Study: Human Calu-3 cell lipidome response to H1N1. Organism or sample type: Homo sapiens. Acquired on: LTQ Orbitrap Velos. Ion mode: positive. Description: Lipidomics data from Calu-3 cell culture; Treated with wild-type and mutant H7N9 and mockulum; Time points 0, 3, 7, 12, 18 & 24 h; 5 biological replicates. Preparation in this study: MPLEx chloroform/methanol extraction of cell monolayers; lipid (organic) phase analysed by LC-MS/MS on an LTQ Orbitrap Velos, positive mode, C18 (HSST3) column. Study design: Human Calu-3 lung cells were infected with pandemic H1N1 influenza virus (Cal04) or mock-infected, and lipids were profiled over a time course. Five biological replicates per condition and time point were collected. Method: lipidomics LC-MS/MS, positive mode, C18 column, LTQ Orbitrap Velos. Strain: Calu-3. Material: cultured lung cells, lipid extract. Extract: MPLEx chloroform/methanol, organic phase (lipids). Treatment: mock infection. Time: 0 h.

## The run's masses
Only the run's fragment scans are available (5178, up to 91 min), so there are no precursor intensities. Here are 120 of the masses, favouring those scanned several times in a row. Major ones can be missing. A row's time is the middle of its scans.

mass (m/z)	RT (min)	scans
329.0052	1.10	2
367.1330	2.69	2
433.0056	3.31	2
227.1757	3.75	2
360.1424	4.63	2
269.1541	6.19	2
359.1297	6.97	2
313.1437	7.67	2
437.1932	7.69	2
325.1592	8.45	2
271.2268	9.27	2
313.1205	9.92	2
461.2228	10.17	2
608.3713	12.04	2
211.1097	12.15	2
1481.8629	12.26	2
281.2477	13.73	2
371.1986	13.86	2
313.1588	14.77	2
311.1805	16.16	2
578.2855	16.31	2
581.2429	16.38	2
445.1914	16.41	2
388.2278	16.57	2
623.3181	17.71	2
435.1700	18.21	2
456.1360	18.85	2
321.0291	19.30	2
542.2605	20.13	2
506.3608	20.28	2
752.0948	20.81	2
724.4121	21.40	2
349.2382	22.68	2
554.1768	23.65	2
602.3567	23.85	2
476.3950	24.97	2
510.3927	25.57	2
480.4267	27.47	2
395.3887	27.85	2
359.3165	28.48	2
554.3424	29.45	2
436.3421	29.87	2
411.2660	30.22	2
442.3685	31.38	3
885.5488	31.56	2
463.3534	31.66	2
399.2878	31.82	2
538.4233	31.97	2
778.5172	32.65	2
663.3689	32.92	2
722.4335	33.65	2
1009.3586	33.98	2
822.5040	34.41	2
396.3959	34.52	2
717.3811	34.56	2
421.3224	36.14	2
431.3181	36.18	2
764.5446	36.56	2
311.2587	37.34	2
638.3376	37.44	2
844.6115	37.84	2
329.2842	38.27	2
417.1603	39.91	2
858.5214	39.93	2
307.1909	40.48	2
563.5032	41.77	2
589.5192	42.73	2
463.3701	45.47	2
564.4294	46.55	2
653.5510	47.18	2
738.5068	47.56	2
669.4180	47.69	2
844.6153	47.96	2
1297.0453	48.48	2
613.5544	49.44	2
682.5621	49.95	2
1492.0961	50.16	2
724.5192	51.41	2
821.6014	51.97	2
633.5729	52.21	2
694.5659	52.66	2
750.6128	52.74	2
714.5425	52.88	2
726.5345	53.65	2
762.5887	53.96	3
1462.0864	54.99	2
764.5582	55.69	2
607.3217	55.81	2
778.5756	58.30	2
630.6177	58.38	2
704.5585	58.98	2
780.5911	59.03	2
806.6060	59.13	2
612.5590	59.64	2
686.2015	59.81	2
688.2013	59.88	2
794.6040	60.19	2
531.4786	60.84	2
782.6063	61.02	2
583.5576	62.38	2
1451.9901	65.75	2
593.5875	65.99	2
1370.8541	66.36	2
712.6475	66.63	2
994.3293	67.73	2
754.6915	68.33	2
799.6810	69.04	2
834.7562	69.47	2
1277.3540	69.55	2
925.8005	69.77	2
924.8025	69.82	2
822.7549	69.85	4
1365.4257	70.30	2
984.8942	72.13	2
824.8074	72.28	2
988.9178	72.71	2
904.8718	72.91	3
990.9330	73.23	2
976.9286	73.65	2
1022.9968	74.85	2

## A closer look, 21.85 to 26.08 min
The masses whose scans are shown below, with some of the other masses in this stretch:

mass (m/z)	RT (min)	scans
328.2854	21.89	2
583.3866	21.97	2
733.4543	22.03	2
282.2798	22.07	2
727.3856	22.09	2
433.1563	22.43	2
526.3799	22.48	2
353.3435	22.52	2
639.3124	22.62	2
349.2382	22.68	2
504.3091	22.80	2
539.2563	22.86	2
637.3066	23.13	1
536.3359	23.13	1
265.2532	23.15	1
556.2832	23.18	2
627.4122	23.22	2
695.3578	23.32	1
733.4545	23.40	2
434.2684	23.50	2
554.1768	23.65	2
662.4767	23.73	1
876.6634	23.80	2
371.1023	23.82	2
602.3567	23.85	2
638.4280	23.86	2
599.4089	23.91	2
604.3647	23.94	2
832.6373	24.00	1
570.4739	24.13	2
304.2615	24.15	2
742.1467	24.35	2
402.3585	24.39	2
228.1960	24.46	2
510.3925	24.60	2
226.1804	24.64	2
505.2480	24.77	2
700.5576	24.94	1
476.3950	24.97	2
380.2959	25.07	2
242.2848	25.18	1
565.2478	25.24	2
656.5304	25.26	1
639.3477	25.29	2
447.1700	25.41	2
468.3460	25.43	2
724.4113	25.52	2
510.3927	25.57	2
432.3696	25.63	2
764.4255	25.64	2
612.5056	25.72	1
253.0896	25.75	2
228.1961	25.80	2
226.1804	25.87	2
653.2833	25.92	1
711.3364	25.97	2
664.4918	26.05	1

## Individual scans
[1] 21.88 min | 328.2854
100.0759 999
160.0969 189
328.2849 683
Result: Peaks explained: 160.0969 C7H14NO3+, 100.0759 C5H10NO+. C19H38NO3+; most likely C19H37NO3 as [M+H]+. No structure assigned.
Chance of each structure for C19H37NO3 [M+H]+:
- dodecyl 3-morpholin-4-ylpropanoate, CCCCCCCCCCCCOC(=O)CCN1CCOCC1: 23%
- something else: 77%

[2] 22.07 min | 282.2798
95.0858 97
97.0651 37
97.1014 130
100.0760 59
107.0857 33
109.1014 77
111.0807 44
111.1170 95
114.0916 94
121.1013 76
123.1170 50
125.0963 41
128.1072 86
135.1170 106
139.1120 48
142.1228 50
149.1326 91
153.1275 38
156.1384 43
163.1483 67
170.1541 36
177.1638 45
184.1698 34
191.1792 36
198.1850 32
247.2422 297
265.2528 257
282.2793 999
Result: Assigned ions: 265.2528 C18H33O+, 247.2422 C18H31+, 135.1170 C10H15+, 111.1170 C8H15+, 97.1014 C7H13+, 95.0858 C7H11+. C18H35NO, seen as [M+H]+: FA 18:1 amide. (fatty acid amide)

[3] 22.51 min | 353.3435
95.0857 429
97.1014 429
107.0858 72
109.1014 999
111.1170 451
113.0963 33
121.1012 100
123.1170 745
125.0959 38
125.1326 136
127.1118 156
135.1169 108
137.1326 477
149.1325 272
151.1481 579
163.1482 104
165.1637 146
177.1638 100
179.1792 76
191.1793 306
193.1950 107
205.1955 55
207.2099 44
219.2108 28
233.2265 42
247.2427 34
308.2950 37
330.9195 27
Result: Assigned product ions: 123.1170 C9H15+, 109.1014 C8H13+. C23H45O2+; most likely C23H44O2 as [M+H]+. No structure assigned.

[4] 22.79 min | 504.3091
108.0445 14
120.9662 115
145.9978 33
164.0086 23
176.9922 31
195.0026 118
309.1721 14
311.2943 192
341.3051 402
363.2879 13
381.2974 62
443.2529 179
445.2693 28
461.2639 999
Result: Fragment formulas: 461.2639 C21H43NaO7P+, 443.2529 C21H41NaO6P+, 341.3051 C21H41O3+, 195.0026 C3H9NaO6P+. [M+Na]+ of LPE 18:0, C23H48NO7P; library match, given at the level the spectrum supports. Branching and the place of the chain on the backbone are not determined. (lysophosphatidylethanolamine)

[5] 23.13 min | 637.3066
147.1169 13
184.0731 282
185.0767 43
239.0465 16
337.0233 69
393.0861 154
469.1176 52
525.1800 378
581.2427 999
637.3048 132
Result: Neutral losses: C4H8 to 581.2427. Ion formula probably C33H51O8P2+. Another ion of the same compound would help confirm this.

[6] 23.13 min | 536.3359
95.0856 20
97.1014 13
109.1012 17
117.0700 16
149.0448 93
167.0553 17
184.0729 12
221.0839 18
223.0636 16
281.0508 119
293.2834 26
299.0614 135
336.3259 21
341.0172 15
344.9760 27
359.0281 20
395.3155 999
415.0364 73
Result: Neutral losses: C2H8NO4P to 395.3155. By mass alone: 149.0448 C5H9O5+. Ranked ion formulas (unconfirmed): C26H51NO8P+, score 0.37.

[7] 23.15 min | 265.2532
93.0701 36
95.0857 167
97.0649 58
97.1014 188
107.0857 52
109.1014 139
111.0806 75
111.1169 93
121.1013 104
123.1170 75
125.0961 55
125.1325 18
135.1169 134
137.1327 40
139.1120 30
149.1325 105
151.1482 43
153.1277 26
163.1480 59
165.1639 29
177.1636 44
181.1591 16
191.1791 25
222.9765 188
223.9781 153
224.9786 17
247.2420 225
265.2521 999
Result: Fragment formulas: 247.2420 C18H31+, 97.1014 C7H13+, 95.0857 C7H11+. The ion is C18H33O+. Class: Fatty Acyls.

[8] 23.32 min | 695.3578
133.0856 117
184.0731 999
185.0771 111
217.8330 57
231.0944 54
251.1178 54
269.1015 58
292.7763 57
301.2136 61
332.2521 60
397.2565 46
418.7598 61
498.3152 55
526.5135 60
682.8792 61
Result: Ion formula probably C35H57N2O8P2+. Another ion of the same compound would help confirm this.

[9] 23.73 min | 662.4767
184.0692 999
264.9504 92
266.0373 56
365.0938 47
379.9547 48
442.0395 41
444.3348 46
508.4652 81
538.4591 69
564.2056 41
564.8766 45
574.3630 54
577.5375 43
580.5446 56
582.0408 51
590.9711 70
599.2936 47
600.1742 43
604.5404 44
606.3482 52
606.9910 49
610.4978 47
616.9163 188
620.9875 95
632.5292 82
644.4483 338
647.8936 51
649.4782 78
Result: Ion formula probably C35H69NO8P+.

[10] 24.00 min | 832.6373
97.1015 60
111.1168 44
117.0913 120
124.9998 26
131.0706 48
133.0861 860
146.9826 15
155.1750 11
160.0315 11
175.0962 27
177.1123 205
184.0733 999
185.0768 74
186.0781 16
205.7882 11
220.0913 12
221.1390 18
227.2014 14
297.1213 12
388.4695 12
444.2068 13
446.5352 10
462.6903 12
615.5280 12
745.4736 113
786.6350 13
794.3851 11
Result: By mass alone: 133.0861 C6H13O3+, 117.0913 C6H13O2+, 97.1015 C7H13+. Commonly read as 133.0861 (polyethylene glycol unit), though other structures fit.

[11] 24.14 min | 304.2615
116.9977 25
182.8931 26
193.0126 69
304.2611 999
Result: The ion is C18H35NNaO+. Another ion of the same compound would help confirm this.

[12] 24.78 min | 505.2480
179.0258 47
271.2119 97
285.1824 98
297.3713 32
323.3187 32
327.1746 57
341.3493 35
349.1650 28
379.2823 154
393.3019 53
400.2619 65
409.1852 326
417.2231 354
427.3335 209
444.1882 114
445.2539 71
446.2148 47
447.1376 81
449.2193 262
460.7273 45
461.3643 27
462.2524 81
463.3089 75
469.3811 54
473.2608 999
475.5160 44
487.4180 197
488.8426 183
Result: Ion formula probably C24H43O7P2+. This scan alone may not settle the call.

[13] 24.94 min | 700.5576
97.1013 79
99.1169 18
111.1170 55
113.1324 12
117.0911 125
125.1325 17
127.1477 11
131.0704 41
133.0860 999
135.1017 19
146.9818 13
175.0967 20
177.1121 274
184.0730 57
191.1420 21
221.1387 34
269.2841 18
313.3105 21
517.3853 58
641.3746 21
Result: Fragment formulas: 177.1121 C8H17O4+, 133.0860 C6H13O3+, 117.0911 C6H13O2+, 97.1013 C7H13+. C36H78NO11+; most likely C36H74O11 as [M+NH4]+. No structure assigned. Class: Organooxygen compounds.
Chance of each structure for C36H74O11 [M+NH4]+:
- CCCCCCCCCCCCCCCCOCCOCCOCCOCCOCCOCCOCCOCCOCCOCCO: 50%
- something else: 50%

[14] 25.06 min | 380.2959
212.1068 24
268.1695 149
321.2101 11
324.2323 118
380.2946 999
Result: Fragment formulas: 324.2323 C22H30NO+, 268.1695 C18H22NO+, 212.1068 C14H14NO+. C26H38NO+; most likely C26H37NO as [M+H]+. No structure assigned.
Chance of each structure for C26H37NO [M+H]+:
- 2-phenyl-N-(2,4,6-tritert-butylphenyl)acetamide, CC(C)(C)c1cc(C(C)(C)C)c(NC(=O)Cc2ccccc2)c(C(C)(C)C)c1: 22%
- Cc1ccc(C(=O)Nc2c(C(C)(C)C)cc(C(C)(C)C)cc2C(C)(C)C)cc1 (in silico): 4%
- something else: 74%

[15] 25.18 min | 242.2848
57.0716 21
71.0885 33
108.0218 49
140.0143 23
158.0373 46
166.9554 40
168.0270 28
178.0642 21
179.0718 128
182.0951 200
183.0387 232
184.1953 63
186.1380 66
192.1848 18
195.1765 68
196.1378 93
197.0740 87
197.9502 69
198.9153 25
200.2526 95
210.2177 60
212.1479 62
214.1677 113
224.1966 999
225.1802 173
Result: Ion formula probably C16H36N+. Much of the strong signal is not assigned to this ion.

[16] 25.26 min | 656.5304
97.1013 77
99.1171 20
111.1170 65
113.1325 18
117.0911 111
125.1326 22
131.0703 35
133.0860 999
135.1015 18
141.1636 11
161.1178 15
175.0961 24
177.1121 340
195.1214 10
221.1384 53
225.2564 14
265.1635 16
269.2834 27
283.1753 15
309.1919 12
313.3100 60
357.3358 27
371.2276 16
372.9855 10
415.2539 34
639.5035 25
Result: Tentatively CCCCCCCCCCCCCCCCOCCOCCOCCOCCOCCOCCOCCOCCOCCO or a related isomer (C34H70O10, [M+NH4]+). Class: Organooxygen compounds.

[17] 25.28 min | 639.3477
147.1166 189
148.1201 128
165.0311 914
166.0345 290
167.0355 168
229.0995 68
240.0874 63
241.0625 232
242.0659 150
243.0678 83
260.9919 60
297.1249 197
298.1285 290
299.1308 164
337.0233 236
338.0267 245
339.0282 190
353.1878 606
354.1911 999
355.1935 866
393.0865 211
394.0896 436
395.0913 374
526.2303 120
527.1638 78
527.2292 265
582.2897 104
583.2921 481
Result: By mass alone: 147.1166 C11H15+.

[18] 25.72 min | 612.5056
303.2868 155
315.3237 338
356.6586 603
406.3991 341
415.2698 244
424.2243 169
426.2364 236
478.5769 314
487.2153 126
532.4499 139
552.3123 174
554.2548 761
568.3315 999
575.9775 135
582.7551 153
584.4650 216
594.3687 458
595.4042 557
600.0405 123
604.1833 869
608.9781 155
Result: The ion is C32H70NO9+. This scan alone may not settle the call. Much of the strong signal is not assigned to this ion.

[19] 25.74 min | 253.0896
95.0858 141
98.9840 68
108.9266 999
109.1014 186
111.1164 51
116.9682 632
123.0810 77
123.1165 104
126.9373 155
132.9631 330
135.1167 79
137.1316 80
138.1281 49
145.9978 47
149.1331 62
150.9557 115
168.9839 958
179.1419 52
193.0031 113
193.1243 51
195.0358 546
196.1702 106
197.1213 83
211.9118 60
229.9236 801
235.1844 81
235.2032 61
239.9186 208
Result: By mass alone: 135.1167 C10H15+, 123.1165 C9H15+, 123.0810 C8H11O+, 109.1014 C8H13+, 95.0858 C7H11+.

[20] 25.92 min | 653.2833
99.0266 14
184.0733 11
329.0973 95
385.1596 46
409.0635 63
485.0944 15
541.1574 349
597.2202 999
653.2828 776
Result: Neutral losses: C4H8 to 597.2202. Ranked ion formulas (unconfirmed): C36H42N2NaO8+, score 0.23.

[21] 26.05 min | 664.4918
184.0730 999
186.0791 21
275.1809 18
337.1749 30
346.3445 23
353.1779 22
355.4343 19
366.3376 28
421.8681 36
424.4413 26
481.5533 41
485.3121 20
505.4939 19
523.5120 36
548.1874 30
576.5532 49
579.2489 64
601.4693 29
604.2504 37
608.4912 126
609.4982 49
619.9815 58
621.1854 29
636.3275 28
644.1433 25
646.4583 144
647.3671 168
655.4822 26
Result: Level 3: PC 27:0 | C35H70NO8P | [M+H]+.

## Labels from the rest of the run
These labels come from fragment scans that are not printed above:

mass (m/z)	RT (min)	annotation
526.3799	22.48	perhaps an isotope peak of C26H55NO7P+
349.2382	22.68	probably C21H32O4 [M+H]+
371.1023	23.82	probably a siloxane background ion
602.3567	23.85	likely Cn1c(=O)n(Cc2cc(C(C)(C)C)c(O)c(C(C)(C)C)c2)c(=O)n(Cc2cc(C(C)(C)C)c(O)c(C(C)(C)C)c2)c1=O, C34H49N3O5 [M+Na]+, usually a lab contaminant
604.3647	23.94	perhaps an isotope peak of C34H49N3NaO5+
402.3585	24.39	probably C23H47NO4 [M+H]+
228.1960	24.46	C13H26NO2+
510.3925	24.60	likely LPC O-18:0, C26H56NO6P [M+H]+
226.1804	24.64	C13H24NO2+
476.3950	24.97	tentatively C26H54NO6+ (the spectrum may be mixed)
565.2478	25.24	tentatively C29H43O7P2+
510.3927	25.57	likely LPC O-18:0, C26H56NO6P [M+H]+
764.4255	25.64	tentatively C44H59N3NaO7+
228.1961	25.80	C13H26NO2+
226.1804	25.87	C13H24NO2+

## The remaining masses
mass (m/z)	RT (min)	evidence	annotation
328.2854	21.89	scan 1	probably C19H37NO3 [M+H]+
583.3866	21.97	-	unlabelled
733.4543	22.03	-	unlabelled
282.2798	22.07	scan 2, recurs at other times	putatively FA 18:1 amide, C18H35NO [M+H]+, usually a lab contaminant (perhaps background, or a peak's tail)
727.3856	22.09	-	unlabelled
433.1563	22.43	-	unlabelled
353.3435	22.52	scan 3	probably C23H44O2 [M+H]+
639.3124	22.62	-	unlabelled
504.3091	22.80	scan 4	putatively LPE 18:0, C23H48NO7P [M+Na]+
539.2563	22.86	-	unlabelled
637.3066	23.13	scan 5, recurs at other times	tentatively C33H51O8P2+ (perhaps background, or a peak's tail)
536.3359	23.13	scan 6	unlabelled
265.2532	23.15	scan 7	C18H33O+
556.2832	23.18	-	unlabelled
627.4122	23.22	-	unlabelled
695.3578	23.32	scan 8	tentatively C35H57N2O8P2+
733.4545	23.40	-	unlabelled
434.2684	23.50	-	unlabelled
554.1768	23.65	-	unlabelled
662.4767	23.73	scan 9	tentatively C35H69NO8P+
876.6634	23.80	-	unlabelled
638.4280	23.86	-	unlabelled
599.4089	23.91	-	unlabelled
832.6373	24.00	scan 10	unlabelled
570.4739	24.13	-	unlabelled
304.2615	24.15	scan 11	probably C18H35NNaO+
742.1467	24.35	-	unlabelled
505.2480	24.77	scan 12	tentatively C24H43O7P2+
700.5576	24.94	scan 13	probably C36H74O11 [M+NH4]+
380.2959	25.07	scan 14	probably C26H37NO [M+H]+
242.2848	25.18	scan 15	tentatively C16H36N+ (the spectrum may be mixed)
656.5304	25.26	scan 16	tentatively CCCCCCCCCCCCCCCCOCCOCCOCCOCCOCCOCCOCCOCCOCCO or an isomer, C34H70O10 [M+NH4]+, usually a lab contaminant
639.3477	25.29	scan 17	unlabelled
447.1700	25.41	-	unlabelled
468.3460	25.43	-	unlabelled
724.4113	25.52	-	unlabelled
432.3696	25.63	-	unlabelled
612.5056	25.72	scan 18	probably C32H70NO9+ (the spectrum may be mixed)
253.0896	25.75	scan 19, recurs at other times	unlabelled (perhaps background, or a peak's tail)
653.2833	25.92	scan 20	unlabelled
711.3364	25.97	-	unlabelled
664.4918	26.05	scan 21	PC 27:0, C35H70NO8P [M+H]+